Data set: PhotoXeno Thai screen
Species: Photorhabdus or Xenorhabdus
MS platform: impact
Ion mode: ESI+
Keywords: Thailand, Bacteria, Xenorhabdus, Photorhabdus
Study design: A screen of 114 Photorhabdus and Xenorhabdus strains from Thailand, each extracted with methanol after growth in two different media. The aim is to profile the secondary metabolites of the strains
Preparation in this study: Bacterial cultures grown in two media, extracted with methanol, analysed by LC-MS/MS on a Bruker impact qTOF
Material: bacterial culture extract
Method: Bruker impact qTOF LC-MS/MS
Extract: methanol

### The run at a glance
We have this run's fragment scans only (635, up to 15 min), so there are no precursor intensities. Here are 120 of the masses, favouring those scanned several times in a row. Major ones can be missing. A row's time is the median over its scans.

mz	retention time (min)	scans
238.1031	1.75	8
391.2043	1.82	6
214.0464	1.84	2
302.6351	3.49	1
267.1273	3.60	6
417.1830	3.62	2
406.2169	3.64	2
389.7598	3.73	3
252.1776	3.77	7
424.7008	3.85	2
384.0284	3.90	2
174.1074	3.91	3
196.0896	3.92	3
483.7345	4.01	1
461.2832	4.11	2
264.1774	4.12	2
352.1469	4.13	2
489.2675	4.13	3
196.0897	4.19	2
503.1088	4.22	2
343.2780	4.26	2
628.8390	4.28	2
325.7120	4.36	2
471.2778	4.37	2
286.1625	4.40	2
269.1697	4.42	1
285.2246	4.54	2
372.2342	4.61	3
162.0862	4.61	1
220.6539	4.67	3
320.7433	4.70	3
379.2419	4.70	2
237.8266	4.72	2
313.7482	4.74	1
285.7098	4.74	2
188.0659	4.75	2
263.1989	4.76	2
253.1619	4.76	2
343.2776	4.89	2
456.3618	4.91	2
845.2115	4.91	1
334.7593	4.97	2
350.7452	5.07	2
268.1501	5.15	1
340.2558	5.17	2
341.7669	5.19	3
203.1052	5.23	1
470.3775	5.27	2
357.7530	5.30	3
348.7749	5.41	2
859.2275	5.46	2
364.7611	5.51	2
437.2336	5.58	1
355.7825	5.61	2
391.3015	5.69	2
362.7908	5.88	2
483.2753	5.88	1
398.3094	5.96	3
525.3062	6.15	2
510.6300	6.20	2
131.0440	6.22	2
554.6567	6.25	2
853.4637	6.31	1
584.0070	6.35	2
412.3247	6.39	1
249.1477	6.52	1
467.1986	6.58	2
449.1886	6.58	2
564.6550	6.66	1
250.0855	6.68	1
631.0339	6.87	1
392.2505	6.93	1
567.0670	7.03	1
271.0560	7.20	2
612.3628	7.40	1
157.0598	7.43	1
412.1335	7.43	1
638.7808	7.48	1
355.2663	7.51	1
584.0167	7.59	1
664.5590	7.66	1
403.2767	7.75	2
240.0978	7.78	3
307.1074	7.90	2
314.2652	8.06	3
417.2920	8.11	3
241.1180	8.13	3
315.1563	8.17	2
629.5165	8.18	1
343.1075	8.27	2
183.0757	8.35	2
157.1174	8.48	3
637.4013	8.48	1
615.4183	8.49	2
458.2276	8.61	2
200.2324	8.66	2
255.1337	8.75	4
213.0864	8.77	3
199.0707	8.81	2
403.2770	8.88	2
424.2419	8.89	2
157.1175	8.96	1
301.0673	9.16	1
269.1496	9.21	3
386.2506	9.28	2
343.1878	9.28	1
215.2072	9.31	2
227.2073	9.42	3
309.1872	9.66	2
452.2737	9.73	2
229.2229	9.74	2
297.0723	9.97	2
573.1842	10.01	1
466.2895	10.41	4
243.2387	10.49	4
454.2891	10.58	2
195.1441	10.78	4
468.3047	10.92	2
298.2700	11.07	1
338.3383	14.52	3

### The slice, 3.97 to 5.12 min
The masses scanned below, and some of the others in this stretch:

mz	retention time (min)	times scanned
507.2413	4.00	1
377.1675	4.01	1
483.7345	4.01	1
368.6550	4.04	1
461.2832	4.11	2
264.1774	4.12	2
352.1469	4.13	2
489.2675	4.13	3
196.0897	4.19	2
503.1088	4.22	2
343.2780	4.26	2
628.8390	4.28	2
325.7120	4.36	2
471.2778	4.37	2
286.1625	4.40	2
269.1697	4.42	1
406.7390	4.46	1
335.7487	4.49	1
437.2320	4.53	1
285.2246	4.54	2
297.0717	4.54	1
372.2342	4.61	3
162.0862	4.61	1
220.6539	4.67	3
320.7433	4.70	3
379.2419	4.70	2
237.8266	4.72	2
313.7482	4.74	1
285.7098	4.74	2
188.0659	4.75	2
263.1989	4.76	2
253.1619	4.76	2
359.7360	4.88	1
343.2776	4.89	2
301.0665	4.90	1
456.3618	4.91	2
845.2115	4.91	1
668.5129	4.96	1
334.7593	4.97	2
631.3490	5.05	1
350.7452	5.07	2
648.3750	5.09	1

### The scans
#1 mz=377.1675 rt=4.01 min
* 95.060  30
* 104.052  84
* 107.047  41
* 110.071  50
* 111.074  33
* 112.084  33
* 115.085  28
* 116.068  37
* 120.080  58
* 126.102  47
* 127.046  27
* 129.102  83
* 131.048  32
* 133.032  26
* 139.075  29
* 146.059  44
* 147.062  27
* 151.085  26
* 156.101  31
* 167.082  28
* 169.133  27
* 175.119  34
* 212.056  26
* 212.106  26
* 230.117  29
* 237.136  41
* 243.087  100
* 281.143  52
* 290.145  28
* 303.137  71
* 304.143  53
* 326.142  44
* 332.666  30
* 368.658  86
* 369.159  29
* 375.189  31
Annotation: Fragments with one fitting formula: 116.068 C5H10NO2+, 115.085 C5H11N2O+.

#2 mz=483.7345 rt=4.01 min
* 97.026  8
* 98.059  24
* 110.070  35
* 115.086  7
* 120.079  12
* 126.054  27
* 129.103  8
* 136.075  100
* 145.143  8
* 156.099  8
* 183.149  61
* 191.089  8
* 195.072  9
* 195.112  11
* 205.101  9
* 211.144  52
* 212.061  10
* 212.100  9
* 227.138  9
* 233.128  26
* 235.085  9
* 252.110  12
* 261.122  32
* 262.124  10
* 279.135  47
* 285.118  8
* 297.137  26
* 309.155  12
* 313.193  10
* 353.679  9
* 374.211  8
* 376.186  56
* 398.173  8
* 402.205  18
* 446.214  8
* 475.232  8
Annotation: Fragments with one fitting formula: 145.143 C6H17N4+, 129.103 C6H13N2O+, 115.086 C5H11N2O+.

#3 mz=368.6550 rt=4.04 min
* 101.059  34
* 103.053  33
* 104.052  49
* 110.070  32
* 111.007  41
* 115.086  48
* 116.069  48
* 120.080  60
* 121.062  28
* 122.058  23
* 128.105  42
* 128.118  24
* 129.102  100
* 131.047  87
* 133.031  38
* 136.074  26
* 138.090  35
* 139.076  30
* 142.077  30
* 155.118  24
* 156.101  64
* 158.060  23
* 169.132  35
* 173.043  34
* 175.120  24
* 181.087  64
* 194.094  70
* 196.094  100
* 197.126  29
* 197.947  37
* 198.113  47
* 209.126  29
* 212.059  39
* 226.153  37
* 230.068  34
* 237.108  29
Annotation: Fragments with one fitting formula: 116.069 C5H10NO2+, 115.086 C5H11N2O+.

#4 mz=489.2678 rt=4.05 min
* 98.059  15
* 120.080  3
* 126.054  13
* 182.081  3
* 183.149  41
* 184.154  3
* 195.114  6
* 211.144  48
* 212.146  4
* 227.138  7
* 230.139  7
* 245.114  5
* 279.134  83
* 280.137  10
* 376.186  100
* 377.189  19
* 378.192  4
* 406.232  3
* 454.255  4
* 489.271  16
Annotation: Likely formula C25H36N4O6 ([M+H]+, ion C25H37N4O6+). Likely class: Polypeptides.
Possible structures for C25H36N4O6 [M+H]+ (probability): CCC(C)C(N)C(=O)N1CCCC1C(=O)N1CCCC1C(=O)NC(Cc1ccc(O)cc1)C(=O)O (in silico) (0.07) | CC(C)CC(N)C(=O)N1CCCC1C(=O)N1CCCC1C(=O)NC(Cc1ccc(O)cc1)C(=O)O (in silico) (0.05) | not listed (0.88)
Assigned peaks: 98.059: C5H8NO+ | 126.054: C6H8NO2+ | 183.149: C10H19N2O+ | 211.144: C11H19N2O2+ | 227.138: C11H19N2O3+ | 489.271: C25H37N4O6+ precursor

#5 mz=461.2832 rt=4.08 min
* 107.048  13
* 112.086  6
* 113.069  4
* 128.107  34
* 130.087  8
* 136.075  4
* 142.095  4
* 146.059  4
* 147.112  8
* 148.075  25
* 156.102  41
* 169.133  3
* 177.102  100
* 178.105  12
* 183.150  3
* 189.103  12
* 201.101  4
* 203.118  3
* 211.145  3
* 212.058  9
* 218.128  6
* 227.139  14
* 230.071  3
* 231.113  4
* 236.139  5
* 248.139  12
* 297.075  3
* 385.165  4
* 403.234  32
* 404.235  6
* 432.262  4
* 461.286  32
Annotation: Ranked ion formulas (unconfirmed): C22H41N2O8+, score 0.09.

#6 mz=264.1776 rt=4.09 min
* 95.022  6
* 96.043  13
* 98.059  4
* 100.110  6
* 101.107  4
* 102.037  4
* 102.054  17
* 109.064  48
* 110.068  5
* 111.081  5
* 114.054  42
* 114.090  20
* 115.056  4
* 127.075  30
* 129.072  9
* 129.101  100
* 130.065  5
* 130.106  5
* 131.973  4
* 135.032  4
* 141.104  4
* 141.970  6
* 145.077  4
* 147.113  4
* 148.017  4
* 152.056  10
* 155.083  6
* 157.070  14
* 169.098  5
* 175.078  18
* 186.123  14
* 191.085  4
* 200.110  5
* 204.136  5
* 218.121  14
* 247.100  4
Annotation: Fragments with one fitting formula: 102.054 C4H8NO2+, 100.110 C6H14N+.

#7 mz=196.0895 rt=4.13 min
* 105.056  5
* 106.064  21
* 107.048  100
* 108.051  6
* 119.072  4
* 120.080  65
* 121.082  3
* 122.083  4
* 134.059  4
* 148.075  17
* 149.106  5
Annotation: Ranked ion formulas (unconfirmed): C9H14N3S+, score 0.18.

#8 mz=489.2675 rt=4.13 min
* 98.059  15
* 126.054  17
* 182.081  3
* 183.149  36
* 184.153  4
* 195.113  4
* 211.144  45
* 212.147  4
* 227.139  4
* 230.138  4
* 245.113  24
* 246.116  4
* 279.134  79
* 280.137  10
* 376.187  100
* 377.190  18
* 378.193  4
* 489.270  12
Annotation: Likely formula C25H36N4O6 ([M+H]+, ion C25H37N4O6+). Likely class: Polypeptides.
Possible structures for C25H36N4O6 [M+H]+ (probability): CCC(C)C(N)C(=O)N1CCCC1C(=O)N1CCCC1C(=O)NC(Cc1ccc(O)cc1)C(=O)O (in silico) (0.07) | CC(C)CC(N)C(=O)N1CCCC1C(=O)N1CCCC1C(=O)NC(Cc1ccc(O)cc1)C(=O)O (in silico) (0.05) | not listed (0.88)
Assigned peaks: 98.059: C5H8NO+ | 126.054: C6H8NO2+ | 183.149: C10H19N2O+ | 211.144: C11H19N2O2+ | 489.270: C25H37N4O6+ precursor

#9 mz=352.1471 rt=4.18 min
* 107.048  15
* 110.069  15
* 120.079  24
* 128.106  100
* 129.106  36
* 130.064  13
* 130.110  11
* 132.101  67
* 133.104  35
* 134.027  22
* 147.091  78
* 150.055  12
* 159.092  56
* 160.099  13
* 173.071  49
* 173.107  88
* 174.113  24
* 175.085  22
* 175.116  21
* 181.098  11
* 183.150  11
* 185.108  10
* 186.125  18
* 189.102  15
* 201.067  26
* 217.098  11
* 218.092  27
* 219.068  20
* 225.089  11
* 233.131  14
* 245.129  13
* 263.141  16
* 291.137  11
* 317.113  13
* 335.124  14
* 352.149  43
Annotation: Tentatively Cc1cc2nc(C(N)=O)c(=O)n(CC(O)C(O)C(O)CO)c2cc1C (C16H21N3O6, [M+H]+).
Possible structures for C16H21N3O6 [M+H]+ (probability): Cc1cc2nc(C(N)=O)c(=O)n(CC(O)C(O)C(O)CO)c2cc1C (0.56) | Cc1ccc2nc(C(N)=O)c(=O)n(CC(O)C(O)C(O)CO)c2c1C (0.08) | not listed (0.36)
Assigned peaks: 107.048: C7H7O+ | 110.069: C5H8N3+ | 120.079: C8H10N+ | 128.106: C7H14NO+ | 130.064: C9H8N+ | 132.101: C6H14NO2+ | 147.091: C9H11N2+ | 150.055: C8H8NO2+ | 159.092: C10H11N2+ | 173.071: C10H9N2O+ | 173.107: C11H13N2+ | 175.085: C10H11N2O+ | 183.150: C10H19N2O+ | 185.108: C12H13N2+ | 189.102: C11H13N2O+ | 217.098: C12H13N2O2+ | 218.092: C11H12N3O2+ | 225.089: C15H13O2+ | 245.129: C14H17N2O2+ | 263.141: C14H19N2O3+ | 317.113: C16H17N2O5+ | 335.124: C16H19N2O6+ | 352.149: C16H22N3O6+ precursor

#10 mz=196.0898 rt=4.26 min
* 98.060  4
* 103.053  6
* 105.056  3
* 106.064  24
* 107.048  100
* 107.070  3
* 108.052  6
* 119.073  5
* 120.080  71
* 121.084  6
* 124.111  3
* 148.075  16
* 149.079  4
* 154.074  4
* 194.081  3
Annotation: Ranked ion formulas (unconfirmed): C9H14N3S+, score 0.11.

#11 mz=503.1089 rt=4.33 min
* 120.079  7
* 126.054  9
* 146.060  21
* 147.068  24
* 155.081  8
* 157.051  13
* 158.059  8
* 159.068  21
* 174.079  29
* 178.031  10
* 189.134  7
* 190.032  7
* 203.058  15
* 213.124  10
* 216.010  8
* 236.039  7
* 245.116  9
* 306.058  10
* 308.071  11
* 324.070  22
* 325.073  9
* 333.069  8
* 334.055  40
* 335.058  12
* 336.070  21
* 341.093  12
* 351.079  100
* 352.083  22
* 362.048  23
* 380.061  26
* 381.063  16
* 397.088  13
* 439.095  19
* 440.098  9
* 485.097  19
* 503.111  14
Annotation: Reads as metal adduct ion.

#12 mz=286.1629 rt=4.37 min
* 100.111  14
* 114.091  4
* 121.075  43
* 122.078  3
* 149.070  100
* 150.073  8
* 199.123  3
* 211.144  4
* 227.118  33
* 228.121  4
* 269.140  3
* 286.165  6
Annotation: Likely formula C15H19N5O ([M+H]+, ion C15H20N5O+).
Assigned peaks: 100.111: C6H14N+ | 121.075: C7H9N2+ | 149.070: C8H9N2O+ | 227.118: C14H15N2O+ | 286.165: C15H20N5O+ precursor

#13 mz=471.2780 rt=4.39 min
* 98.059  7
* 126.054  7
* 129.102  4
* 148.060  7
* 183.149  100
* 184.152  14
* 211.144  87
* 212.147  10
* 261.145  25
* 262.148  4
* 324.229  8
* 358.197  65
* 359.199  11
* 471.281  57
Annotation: Likely formula C22H38N4O7 ([M+H]+, ion C22H39N4O7+). Likely class: Polypeptides.
Assigned peaks: 98.059: C5H8NO+ | 126.054: C6H8NO2+ | 129.102: C6H13N2O+ | 148.060: C5H10NO4+ | 183.149: C10H19N2O+ | 211.144: C11H19N2O2+ | 471.281: C22H39N4O7+ precursor

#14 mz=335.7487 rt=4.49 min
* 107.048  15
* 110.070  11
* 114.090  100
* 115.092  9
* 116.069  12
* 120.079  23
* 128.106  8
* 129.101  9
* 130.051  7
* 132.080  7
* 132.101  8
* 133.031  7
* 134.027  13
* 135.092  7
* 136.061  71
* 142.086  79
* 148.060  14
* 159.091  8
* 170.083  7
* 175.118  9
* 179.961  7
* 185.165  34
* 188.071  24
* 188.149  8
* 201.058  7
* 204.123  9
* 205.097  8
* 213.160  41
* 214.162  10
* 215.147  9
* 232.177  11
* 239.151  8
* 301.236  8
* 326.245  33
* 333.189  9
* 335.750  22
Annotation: Fragments with one fitting formula: 116.069 C5H10NO2+.

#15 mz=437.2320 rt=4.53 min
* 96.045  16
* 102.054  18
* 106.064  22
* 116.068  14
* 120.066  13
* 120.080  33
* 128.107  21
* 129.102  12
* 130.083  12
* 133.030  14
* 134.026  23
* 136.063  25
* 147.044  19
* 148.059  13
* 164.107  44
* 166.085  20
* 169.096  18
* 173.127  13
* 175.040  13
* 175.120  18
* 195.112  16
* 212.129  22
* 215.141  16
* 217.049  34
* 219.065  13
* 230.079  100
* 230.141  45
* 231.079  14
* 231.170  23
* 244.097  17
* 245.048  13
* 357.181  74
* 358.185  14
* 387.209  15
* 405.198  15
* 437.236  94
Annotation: Fragments with one fitting formula: 102.054 C4H8NO2+.

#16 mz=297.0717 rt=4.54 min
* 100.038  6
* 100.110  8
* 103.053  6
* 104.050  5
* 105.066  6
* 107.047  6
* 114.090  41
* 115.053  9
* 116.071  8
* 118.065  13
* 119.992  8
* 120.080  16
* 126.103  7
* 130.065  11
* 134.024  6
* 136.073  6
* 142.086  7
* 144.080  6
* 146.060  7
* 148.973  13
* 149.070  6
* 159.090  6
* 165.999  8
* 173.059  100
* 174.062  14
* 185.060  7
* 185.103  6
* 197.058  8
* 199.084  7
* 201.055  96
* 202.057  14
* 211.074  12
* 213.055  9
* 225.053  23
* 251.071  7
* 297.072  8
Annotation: Mass differences fit C3H2O3 to 211.074. Fragments with one fitting formula: 116.071 C5H10NO2+, 100.110 C6H14N+.

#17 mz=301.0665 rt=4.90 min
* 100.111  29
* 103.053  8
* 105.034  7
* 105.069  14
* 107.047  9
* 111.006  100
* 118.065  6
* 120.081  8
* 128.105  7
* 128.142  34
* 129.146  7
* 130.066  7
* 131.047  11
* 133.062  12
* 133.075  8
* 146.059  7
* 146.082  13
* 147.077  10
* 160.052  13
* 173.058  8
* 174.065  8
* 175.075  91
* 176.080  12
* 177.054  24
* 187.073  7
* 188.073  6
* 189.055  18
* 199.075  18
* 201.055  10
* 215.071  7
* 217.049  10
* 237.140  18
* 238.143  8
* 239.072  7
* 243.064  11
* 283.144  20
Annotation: Fragments with one fitting formula: 100.111 C6H14N+.

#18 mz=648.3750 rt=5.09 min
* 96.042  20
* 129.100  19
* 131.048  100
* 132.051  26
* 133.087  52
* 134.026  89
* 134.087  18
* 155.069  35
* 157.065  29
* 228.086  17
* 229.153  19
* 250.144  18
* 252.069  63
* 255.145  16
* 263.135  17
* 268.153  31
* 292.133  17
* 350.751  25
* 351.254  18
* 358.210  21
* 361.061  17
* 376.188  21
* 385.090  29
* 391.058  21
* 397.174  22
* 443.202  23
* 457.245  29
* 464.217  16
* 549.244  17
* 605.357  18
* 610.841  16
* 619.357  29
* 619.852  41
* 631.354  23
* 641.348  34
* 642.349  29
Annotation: Mass differences fit NH3 to 631.354.

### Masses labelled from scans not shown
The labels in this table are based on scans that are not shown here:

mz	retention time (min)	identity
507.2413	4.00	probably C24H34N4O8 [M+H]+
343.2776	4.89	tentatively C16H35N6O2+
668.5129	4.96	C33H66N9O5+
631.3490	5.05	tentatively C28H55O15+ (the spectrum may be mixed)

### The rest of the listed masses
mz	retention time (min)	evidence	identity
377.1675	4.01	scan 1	not assigned
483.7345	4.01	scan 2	not assigned
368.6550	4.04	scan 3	not assigned
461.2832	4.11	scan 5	not assigned
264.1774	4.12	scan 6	not assigned
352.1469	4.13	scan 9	tentatively Cc1cc2nc(C(N)=O)c(=O)n(CC(O)C(O)C(O)CO)c2cc1C, C16H21N3O6 [M+H]+
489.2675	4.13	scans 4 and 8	probably C25H36N4O6 [M+H]+
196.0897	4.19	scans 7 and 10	not assigned
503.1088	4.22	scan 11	probably a metal adduct ion
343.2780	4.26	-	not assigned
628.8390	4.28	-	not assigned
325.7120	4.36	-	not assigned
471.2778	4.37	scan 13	probably C22H38N4O7 [M+H]+
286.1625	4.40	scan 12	probably C15H19N5O [M+H]+
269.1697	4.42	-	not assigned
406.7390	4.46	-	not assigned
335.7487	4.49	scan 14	not assigned
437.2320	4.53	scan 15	not assigned
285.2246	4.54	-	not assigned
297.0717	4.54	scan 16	not assigned
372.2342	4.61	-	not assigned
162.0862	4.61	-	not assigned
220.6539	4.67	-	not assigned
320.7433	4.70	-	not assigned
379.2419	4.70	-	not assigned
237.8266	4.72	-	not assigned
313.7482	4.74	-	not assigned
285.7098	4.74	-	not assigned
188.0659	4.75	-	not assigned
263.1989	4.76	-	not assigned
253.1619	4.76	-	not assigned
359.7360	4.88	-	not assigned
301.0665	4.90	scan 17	not assigned
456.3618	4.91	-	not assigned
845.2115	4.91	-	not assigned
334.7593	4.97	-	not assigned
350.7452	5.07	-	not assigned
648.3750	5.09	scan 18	not assigned